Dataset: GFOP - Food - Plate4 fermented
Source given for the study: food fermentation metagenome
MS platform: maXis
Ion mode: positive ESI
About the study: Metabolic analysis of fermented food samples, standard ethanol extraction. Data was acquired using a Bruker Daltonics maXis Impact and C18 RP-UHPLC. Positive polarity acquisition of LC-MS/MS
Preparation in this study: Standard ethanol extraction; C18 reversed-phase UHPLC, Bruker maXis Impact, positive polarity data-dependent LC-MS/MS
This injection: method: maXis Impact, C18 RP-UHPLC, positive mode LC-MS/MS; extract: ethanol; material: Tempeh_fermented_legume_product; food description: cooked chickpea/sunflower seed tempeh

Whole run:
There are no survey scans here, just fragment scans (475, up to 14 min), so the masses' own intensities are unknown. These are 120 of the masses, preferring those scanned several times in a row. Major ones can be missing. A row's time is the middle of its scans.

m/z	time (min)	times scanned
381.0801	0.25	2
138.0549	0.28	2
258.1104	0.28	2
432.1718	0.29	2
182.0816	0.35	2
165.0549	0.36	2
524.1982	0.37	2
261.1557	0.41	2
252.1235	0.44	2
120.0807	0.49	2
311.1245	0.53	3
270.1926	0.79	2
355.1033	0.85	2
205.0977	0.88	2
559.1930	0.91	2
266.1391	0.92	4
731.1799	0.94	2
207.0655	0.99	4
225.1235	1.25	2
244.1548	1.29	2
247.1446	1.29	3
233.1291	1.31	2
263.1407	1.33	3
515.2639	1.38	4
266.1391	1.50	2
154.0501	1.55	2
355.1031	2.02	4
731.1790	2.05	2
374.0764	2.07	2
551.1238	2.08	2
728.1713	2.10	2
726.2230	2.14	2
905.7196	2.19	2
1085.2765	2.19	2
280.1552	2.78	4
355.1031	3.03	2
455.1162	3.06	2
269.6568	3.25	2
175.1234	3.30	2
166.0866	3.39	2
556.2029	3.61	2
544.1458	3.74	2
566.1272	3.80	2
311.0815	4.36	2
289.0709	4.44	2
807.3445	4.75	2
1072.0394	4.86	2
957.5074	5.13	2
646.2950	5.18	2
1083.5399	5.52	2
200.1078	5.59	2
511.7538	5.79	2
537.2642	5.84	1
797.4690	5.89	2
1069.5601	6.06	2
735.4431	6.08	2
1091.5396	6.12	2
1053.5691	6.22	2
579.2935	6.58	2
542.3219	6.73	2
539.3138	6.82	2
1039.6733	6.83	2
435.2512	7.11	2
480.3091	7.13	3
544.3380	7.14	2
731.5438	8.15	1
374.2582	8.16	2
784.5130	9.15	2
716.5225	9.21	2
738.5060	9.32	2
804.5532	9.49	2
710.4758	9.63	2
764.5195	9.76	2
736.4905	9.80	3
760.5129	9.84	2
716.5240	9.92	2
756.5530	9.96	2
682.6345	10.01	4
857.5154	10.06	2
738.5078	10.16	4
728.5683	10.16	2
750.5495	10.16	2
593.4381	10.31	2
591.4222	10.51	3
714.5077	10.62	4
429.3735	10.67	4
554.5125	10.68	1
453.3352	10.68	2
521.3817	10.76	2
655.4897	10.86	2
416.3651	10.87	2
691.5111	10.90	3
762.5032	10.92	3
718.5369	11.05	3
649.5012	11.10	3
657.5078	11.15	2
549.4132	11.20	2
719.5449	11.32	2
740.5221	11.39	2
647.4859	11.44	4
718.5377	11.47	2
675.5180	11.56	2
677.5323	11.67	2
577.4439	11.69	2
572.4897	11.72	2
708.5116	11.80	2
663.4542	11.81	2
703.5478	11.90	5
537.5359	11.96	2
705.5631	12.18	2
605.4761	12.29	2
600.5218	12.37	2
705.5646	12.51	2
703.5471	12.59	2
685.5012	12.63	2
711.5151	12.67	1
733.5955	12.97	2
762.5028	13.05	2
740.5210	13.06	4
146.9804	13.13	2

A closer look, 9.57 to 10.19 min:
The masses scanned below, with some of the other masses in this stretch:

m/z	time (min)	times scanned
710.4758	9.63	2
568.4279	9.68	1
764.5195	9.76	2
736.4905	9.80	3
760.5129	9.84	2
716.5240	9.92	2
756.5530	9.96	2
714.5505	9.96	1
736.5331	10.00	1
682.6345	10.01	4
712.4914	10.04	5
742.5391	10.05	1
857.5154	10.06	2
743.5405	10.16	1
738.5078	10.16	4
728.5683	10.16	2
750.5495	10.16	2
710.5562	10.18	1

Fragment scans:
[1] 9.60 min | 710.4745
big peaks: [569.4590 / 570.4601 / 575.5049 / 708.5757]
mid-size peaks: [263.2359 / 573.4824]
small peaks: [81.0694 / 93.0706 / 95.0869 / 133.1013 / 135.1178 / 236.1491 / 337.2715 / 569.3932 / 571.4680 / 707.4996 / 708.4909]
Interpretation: phosphatidylethanolamine; PE 34:5; C39H68NO8P; [M+H]+. Only the total of carbons and double bonds is known.
Peaks: 81.0694 C6H9+; 93.0706 C7H9+; 133.1013 C10H13+; 135.1178 C10H15+; 236.1491 C10H22NO5+; 263.2359 C18H31O+; 569.4590 C37H61O4+; 575.5049 C37H67O4+

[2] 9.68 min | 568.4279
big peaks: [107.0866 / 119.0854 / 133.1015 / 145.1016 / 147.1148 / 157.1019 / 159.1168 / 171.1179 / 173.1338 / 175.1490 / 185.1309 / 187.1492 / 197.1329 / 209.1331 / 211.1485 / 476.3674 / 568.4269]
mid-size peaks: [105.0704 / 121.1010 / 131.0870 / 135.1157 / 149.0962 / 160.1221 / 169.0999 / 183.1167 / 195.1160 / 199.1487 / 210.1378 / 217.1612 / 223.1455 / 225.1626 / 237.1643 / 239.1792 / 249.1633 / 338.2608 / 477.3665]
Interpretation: Fragments with one fitting formula: 159.1168 C12H15+, 157.1019 C12H13+, 149.0962 C10H13O+, 145.1016 C11H13+, 133.1015 C10H13+, 121.1010 C9H13+, 119.0854 C9H11+, 105.0704 C8H9+. No formula scored well. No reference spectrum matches.

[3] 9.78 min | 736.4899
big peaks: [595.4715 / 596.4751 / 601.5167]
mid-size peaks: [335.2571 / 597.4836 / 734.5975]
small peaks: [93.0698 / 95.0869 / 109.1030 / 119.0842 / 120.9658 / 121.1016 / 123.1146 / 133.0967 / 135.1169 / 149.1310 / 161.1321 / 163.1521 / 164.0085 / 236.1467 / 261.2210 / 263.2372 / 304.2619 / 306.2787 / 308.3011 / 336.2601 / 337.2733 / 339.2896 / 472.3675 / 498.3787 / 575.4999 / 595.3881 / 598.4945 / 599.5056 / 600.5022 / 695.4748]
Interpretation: [M+H]+ of PE 36:6, C41H70NO8P (rule-based lipid annotation).
Peaks: 121.1016 C9H13+; 161.1321 C12H17+; 261.2210 C18H29O+; 306.2787 C20H36NO+; 335.2571 C21H35O3+; 337.2733 C21H37O3+; 339.2896 C21H39O3+; 595.4715 C39H63O4+; 599.5056 C39H67O4+; 601.5167 C39H69O4+

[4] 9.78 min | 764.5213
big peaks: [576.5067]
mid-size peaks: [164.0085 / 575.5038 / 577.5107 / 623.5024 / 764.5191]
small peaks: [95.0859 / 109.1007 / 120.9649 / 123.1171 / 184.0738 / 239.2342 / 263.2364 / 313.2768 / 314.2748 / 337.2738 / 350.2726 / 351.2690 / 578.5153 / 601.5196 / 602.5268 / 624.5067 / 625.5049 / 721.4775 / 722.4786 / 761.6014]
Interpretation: Best ion formula, uncertain: C41H76NNaO8P+. This ion alone may not settle the call.
Peaks: 164.0085 C2H8NNaO4P+; 263.2364 C18H31O+; 337.2738 C21H37O3+; 575.5038 C37H67O4+; 721.4775 C39H71NaO8P+ (loss of C2H5N); 764.5191 precursor

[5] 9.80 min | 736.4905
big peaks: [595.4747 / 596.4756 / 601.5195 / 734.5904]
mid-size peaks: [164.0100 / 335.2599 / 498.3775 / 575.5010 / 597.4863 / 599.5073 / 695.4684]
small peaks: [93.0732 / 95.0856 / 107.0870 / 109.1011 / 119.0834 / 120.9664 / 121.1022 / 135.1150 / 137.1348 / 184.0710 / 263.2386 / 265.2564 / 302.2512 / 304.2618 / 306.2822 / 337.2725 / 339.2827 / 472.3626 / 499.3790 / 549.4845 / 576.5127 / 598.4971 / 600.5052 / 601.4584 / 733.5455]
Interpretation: Level 3: PE 36:6 | C41H70NO8P | [M+H]+.
Peaks: 95.0856 C7H11+; 109.1011 C8H13+; 121.1022 C9H13+; 164.0100 C4H7NO4P+; 337.2725 C21H37O3+; 499.3790 C32H51O4+; 575.5010 C37H67O4+; 576.5127 C40H66NO+; 595.4747 C39H63O4+; 597.4863 C39H65O4+; 601.4584 C34H66O6P+; 601.5195 C39H69O4+

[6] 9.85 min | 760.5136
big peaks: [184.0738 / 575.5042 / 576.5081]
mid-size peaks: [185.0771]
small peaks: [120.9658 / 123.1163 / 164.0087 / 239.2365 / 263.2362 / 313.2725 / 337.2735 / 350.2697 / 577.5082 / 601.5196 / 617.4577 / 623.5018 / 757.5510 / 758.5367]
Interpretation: phosphatidylserine; PS 34:2; C40H74NO10P; [M+H]+.
Peaks: 239.2365 C16H31O+; 263.2362 C18H31O+; 313.2725 C19H37O3+; 337.2735 C21H37O3+; 350.2697 C21H36NO3+; 575.5042 C37H67O4+

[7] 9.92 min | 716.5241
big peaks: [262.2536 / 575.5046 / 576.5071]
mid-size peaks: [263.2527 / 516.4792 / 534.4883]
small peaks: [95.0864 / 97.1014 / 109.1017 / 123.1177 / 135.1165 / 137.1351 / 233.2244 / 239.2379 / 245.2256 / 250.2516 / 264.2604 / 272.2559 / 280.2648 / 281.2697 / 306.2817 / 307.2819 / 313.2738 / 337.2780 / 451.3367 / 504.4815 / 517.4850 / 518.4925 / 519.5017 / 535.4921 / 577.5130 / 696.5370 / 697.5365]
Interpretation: Level 3: PE 34:2 | C39H74NO8P | [M+H]+.
Peaks: 239.2379 C16H31O+; 245.2256 C18H29+; 262.2536 C18H32N+; 280.2648 C18H34NO+; 516.4792 C34H62NO2+; 518.4925 C34H64NO2+; 534.4883 C34H64NO3+; 575.5046 C37H67O4+

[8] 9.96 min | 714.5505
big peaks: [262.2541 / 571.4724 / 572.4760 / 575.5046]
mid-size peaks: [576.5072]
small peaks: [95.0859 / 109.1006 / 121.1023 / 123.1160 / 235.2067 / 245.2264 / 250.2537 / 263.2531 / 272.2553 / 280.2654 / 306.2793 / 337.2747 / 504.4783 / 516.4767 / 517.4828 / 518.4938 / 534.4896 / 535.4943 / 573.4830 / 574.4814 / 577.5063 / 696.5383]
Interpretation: Tentatively the lipid HexCer 34:2;O3 (C40H75NO9, [M+H]+).
Peaks: 123.1160 C9H15+; 250.2537 C17H32N+; 262.2541 C18H32N+; 306.2793 C20H36NO+; 337.2747 C21H37O3+; 516.4767 C34H62NO2+; 534.4896 C34H64NO3+; 571.4724 C37H63O4+; 575.5046 C37H67O4+

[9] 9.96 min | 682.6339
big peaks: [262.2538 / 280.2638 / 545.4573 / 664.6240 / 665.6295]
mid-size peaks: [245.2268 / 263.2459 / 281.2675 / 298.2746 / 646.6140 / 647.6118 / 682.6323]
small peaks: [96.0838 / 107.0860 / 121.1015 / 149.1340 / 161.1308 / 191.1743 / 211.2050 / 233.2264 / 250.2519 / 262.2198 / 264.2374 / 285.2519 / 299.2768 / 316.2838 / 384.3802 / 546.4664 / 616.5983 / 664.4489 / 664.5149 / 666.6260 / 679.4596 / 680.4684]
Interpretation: Likely formula C42H83NO5 ([M+H]+, ion C42H84NO5+). Likely class: Sphingolipids.
Peaks: 121.1015 C9H13+; 245.2268 C18H29+; 250.2519 C17H32N+; 262.2538 C18H32N+; 280.2638 C18H34NO+; 298.2746 C18H36NO2+; 316.2838 C18H38NO3+; 646.6140 C42H80NO3+ (loss of 2 H2O); 664.6240 C42H82NO4+ (loss of H2O); 682.6323 precursor

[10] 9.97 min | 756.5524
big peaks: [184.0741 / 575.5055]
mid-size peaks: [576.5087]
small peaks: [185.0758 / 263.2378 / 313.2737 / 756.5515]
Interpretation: Level 3: PC 34:3 | C42H78NO8P | [M+H]+.
Peaks: 184.0741 C5H15NO4P+; 575.5055 C37H67O4+; 756.5515 precursor

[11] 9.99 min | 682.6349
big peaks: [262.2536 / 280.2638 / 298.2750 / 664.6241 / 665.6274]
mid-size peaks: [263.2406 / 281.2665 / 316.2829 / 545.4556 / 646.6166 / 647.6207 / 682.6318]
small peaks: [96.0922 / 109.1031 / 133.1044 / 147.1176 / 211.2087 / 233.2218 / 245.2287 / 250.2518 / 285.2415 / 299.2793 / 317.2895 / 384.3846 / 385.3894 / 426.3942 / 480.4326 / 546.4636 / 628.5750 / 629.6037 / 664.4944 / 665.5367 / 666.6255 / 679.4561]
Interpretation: Likely formula C42H83NO5 ([M+H]+, ion C42H84NO5+). Likely class: Sphingolipids.
Peaks: 147.1176 C11H15+; 262.2536 C18H32N+; 280.2638 C18H34NO+; 285.2415 C17H33O3+; 298.2750 C18H36NO2+; 384.3846 C24H50NO2+; 426.3942 C26H52NO3+; 664.6241 C42H82NO4+ (loss of H2O); 682.6318 precursor

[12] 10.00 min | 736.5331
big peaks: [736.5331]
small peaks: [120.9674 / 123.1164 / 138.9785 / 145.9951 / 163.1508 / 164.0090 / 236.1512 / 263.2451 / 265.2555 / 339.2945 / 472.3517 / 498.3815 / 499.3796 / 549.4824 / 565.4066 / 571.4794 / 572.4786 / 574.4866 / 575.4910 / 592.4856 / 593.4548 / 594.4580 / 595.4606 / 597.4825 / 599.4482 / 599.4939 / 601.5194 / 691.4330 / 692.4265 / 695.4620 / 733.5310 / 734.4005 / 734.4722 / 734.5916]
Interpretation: Comes out with scan 8, and the two masses fit one molecule, C40H75NO9, as [M+H]+ there and [M+Na]+ here. That would make the ion C40H75NNaO9+.

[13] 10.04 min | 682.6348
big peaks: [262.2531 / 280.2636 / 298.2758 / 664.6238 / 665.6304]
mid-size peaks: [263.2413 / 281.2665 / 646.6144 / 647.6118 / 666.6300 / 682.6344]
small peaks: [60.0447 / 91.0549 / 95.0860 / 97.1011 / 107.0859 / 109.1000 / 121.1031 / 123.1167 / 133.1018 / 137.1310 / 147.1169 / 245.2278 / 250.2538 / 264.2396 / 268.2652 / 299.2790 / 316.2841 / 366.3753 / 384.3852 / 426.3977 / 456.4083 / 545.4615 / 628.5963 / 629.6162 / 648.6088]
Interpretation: Likely formula C42H83NO5 ([M+H]+, ion C42H84NO5+). Likely class: Sphingolipids.
Peaks: 250.2538 C17H32N+; 262.2531 C18H32N+; 280.2636 C18H34NO+; 316.2841 C18H38NO3+; 384.3852 C24H50NO2+; 646.6144 C42H80NO3+ (loss of 2 H2O); 664.6238 C42H82NO4+ (loss of H2O); 682.6344 precursor

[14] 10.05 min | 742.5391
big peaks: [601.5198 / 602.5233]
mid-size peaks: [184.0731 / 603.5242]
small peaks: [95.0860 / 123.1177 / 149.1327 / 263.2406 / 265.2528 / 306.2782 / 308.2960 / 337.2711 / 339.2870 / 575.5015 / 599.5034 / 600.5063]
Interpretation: Composition C41H77NO8P+; not identified further. Likely class: Glycerophospholipids.
Peaks: 184.0731 C5H15NO4P+; 265.2528 C18H33O+; 306.2782 C20H36NO+; 599.5034 C39H67O4+; 601.5198 C39H69O4+

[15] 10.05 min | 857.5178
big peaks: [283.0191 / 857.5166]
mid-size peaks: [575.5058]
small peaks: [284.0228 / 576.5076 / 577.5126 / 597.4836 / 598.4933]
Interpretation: Likely formula C43H79O13P ([M+Na]+, ion C43H79NaO13P+). Likely class: Glycerophospholipids.
Peaks: 283.0191 C6H13NaO9P+; 575.5058 C37H67O4+; 857.5166 precursor

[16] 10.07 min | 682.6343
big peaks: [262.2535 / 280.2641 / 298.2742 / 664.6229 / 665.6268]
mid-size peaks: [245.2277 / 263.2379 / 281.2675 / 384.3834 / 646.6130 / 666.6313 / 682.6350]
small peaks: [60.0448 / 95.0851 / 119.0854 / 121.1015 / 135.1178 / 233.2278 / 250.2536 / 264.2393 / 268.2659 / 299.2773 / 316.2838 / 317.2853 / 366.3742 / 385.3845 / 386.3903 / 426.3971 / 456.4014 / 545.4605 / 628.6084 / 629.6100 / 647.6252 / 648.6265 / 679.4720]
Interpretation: Likely formula C42H83NO5 ([M+H]+, ion C42H84NO5+). Likely class: Sphingolipids.
Peaks: 60.0448 C2H6NO+; 250.2536 C17H32N+; 262.2535 C18H32N+; 263.2379 C18H31O+; 280.2641 C18H34NO+; 298.2742 C18H36NO2+; 316.2838 C18H38NO3+; 384.3834 C24H50NO2+; 646.6130 C42H80NO3+ (loss of 2 H2O); 664.6229 C42H82NO4+ (loss of H2O); 682.6350 precursor

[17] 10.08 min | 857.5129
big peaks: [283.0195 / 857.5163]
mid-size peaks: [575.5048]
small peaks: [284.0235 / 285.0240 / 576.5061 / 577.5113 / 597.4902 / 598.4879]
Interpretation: Likely formula C43H79O13P ([M+Na]+, ion C43H79NaO13P+). Likely class: Glycerophospholipids.
Peaks: 283.0195 C6H13NaO9P+; 575.5048 C37H67O4+; 597.4902 C39H65O4+; 857.5163 precursor

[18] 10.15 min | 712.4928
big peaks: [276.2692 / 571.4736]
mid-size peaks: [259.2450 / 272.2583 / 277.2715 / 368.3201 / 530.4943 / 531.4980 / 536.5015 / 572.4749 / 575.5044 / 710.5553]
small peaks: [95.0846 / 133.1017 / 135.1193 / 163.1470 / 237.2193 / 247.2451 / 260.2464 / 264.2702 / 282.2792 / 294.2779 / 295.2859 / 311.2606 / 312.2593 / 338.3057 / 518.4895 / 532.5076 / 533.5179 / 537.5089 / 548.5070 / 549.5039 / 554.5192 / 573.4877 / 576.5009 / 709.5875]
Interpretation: Level 3: PE 34:4 | C39H70NO8P | [M+H]+.
Peaks: 272.2583 C16H34NO2+; 276.2692 C19H34N+; 282.2792 C18H36NO+; 338.3057 C21H40NO2+; 530.4943 C35H64NO2+; 532.5076 C35H66NO2+; 536.5015 C34H66NO3+; 571.4736 C37H63O4+; 575.5044 C37H67O4+; 576.5009 C36H66NO4+

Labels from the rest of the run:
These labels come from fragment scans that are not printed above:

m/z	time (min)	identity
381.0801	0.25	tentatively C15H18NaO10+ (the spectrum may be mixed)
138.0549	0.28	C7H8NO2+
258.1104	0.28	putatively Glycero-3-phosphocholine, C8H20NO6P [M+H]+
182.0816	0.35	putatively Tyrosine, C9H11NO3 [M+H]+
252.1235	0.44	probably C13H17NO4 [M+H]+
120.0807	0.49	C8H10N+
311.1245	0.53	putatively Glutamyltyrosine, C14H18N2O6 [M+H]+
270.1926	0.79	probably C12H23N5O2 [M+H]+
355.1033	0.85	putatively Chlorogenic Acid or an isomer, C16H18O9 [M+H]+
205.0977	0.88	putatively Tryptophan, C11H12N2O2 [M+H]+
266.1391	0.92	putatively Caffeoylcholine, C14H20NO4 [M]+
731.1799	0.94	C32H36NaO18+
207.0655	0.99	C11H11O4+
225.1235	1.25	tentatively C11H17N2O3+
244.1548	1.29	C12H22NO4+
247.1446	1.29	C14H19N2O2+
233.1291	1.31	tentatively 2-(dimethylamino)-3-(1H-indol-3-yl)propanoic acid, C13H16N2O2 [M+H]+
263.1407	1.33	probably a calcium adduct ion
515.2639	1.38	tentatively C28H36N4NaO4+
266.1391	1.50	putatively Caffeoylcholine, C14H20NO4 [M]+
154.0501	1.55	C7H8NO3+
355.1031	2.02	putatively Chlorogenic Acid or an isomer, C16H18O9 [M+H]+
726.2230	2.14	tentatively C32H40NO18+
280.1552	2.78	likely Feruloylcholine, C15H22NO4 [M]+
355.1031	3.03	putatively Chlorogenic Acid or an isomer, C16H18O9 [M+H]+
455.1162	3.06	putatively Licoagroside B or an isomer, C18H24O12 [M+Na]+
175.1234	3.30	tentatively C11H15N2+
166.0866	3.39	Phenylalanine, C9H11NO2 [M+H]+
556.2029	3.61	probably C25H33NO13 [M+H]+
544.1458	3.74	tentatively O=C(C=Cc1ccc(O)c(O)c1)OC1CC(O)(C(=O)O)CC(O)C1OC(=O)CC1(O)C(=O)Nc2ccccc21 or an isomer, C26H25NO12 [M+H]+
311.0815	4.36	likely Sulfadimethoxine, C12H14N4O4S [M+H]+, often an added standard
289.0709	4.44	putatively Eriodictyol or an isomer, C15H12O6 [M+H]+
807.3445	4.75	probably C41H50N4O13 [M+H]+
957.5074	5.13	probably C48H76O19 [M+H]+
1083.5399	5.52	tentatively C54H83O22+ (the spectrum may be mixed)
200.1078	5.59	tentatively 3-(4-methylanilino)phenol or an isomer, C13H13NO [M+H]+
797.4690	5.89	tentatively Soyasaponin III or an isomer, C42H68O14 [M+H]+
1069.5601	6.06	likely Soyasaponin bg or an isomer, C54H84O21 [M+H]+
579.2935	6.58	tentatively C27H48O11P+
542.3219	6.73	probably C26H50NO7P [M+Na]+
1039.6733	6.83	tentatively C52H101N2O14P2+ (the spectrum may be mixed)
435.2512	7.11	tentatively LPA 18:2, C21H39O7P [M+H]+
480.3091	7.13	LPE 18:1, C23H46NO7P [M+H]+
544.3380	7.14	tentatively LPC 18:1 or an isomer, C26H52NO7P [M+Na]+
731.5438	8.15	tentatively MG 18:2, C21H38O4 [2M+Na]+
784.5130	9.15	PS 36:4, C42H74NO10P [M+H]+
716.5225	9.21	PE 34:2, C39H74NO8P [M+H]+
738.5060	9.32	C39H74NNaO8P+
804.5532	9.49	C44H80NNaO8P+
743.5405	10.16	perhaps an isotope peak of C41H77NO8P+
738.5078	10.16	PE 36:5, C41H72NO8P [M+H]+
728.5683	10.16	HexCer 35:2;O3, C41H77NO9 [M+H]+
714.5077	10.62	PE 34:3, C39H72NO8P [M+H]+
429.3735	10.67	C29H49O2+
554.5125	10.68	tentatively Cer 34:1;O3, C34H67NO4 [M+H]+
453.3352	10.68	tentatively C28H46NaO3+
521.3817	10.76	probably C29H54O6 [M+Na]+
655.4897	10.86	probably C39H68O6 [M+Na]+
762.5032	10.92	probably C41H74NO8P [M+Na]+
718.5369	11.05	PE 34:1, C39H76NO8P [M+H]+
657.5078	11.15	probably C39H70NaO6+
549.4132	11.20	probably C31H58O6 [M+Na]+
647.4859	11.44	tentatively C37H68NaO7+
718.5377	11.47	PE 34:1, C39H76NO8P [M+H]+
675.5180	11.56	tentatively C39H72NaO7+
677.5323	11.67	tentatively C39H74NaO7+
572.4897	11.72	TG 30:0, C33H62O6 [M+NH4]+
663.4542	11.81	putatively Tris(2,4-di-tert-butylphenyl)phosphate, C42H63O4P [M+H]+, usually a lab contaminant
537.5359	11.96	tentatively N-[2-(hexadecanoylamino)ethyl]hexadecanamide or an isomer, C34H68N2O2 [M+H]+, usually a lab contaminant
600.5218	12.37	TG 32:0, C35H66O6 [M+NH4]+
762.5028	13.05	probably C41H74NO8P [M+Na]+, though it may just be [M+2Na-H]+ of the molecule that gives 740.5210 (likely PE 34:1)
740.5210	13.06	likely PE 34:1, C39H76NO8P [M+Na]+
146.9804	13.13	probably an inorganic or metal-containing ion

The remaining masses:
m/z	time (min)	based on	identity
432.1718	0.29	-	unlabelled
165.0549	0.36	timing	probably [M+H-NH3]+ of the molecule that gives 182.0816 (putatively Tyrosine)
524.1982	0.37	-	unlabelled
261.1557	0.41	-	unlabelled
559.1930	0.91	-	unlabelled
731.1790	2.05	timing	probably [2M+Na]+ of the molecule that gives 355.1031 (putatively Chlorogenic Acid or an isomer)
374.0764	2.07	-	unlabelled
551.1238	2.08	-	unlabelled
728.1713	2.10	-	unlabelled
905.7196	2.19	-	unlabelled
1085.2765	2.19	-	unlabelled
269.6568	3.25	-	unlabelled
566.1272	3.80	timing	probably [M+Na]+ of the molecule that gives 544.1458 (C26H25NO12)
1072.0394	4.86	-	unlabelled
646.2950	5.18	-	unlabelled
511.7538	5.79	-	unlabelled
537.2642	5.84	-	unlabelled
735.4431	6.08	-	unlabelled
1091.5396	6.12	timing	probably [M+Na]+ of the molecule that gives 1069.5601 (likely Soyasaponin bg or an isomer)
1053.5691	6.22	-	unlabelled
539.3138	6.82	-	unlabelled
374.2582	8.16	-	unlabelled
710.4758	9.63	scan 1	PE 34:5, C39H68NO8P [M+H]+
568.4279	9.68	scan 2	unlabelled
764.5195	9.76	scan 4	tentatively C41H76NNaO8P+
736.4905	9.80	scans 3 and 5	PE 36:6, C41H70NO8P [M+H]+
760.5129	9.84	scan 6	PS 34:2, C40H74NO10P [M+H]+
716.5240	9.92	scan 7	PE 34:2, C39H74NO8P [M+H]+
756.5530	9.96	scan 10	PC 34:3, C42H78NO8P [M+H]+
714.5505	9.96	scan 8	tentatively HexCer 34:2;O3, C40H75NO9 [M+H]+
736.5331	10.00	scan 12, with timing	probably [M+Na]+ of the molecule that gives 714.5505 (tentatively HexCer 34:2;O3)
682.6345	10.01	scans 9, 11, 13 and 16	probably C42H83NO5 [M+H]+
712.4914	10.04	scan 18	PE 34:4, C39H70NO8P [M+H]+
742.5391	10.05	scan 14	C41H77NO8P+
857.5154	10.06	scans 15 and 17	probably C43H79O13P [M+Na]+
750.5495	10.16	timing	probably [M+Na]+ of the molecule that gives 728.5683 (HexCer 35:2;O3)
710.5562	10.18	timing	probably [M+H-H2O]+ of the molecule that gives 728.5683 (HexCer 35:2;O3)
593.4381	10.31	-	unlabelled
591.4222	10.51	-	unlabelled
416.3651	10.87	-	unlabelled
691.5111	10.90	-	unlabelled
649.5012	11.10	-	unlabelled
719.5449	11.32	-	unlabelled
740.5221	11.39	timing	probably [M+Na]+ of the molecule that gives 718.5377 (PE 34:1)
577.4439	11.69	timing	probably [M+Na]+ of the molecule that gives 572.4897 (TG 30:0)
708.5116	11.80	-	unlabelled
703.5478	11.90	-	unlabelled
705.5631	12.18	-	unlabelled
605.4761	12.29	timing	probably [M+Na]+ of the molecule that gives 600.5218 (TG 32:0)
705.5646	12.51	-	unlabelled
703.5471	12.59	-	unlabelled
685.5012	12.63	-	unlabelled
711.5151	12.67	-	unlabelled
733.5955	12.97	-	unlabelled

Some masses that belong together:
- At 0.35 min, 2 masses probably come from one molecule, putatively Tyrosine (C9H11NO3): 182.0816 [M+H]+ and 165.0549 [M+H-NH3]+.
- At 2.02 min, 2 masses probably come from one molecule, putatively Chlorogenic Acid or an isomer (C16H18O9): 355.1031 [M+H]+ and 731.1790 [2M+Na]+.
- At 3.74 min, 2 masses probably come from one molecule, tentatively O=C(C=Cc1ccc(O)c(O)c1)OC1CC(O)(C(=O)O)CC(O)C1OC(=O)CC1(O)C(=O)Nc2ccccc21 or an isomer (C26H25NO12): 544.1458 [M+H]+ and 566.1272 [M+Na]+.
- At 6.06 min, 2 masses probably come from one molecule, likely Soyasaponin bg or an isomer (C54H84O21): 1069.5601 [M+H]+ and 1091.5396 [M+Na]+.
- At 9.96 min, 2 masses probably come from one molecule, tentatively HexCer 34:2;O3 (C40H75NO9): 714.5505 [M+H]+ and 736.5331 [M+Na]+.
- At 10.16 min, 3 masses probably come from one molecule, HexCer 35:2;O3 (C41H77NO9): 728.5683 [M+H]+, 750.5495 [M+Na]+ and 710.5562 [M+H-H2O]+.
- At 11.47 min, 2 masses probably come from one molecule, PE 34:1 (C39H76NO8P): 718.5377 [M+H]+ and 740.5221 [M+Na]+.
- At 11.72 min, 2 masses probably come from one molecule, TG 30:0 (C33H62O6): 572.4897 [M+NH4]+ and 577.4439 [M+Na]+.
- At 12.37 min, 2 masses probably come from one molecule, TG 32:0 (C35H66O6): 600.5218 [M+NH4]+ and 605.4761 [M+Na]+.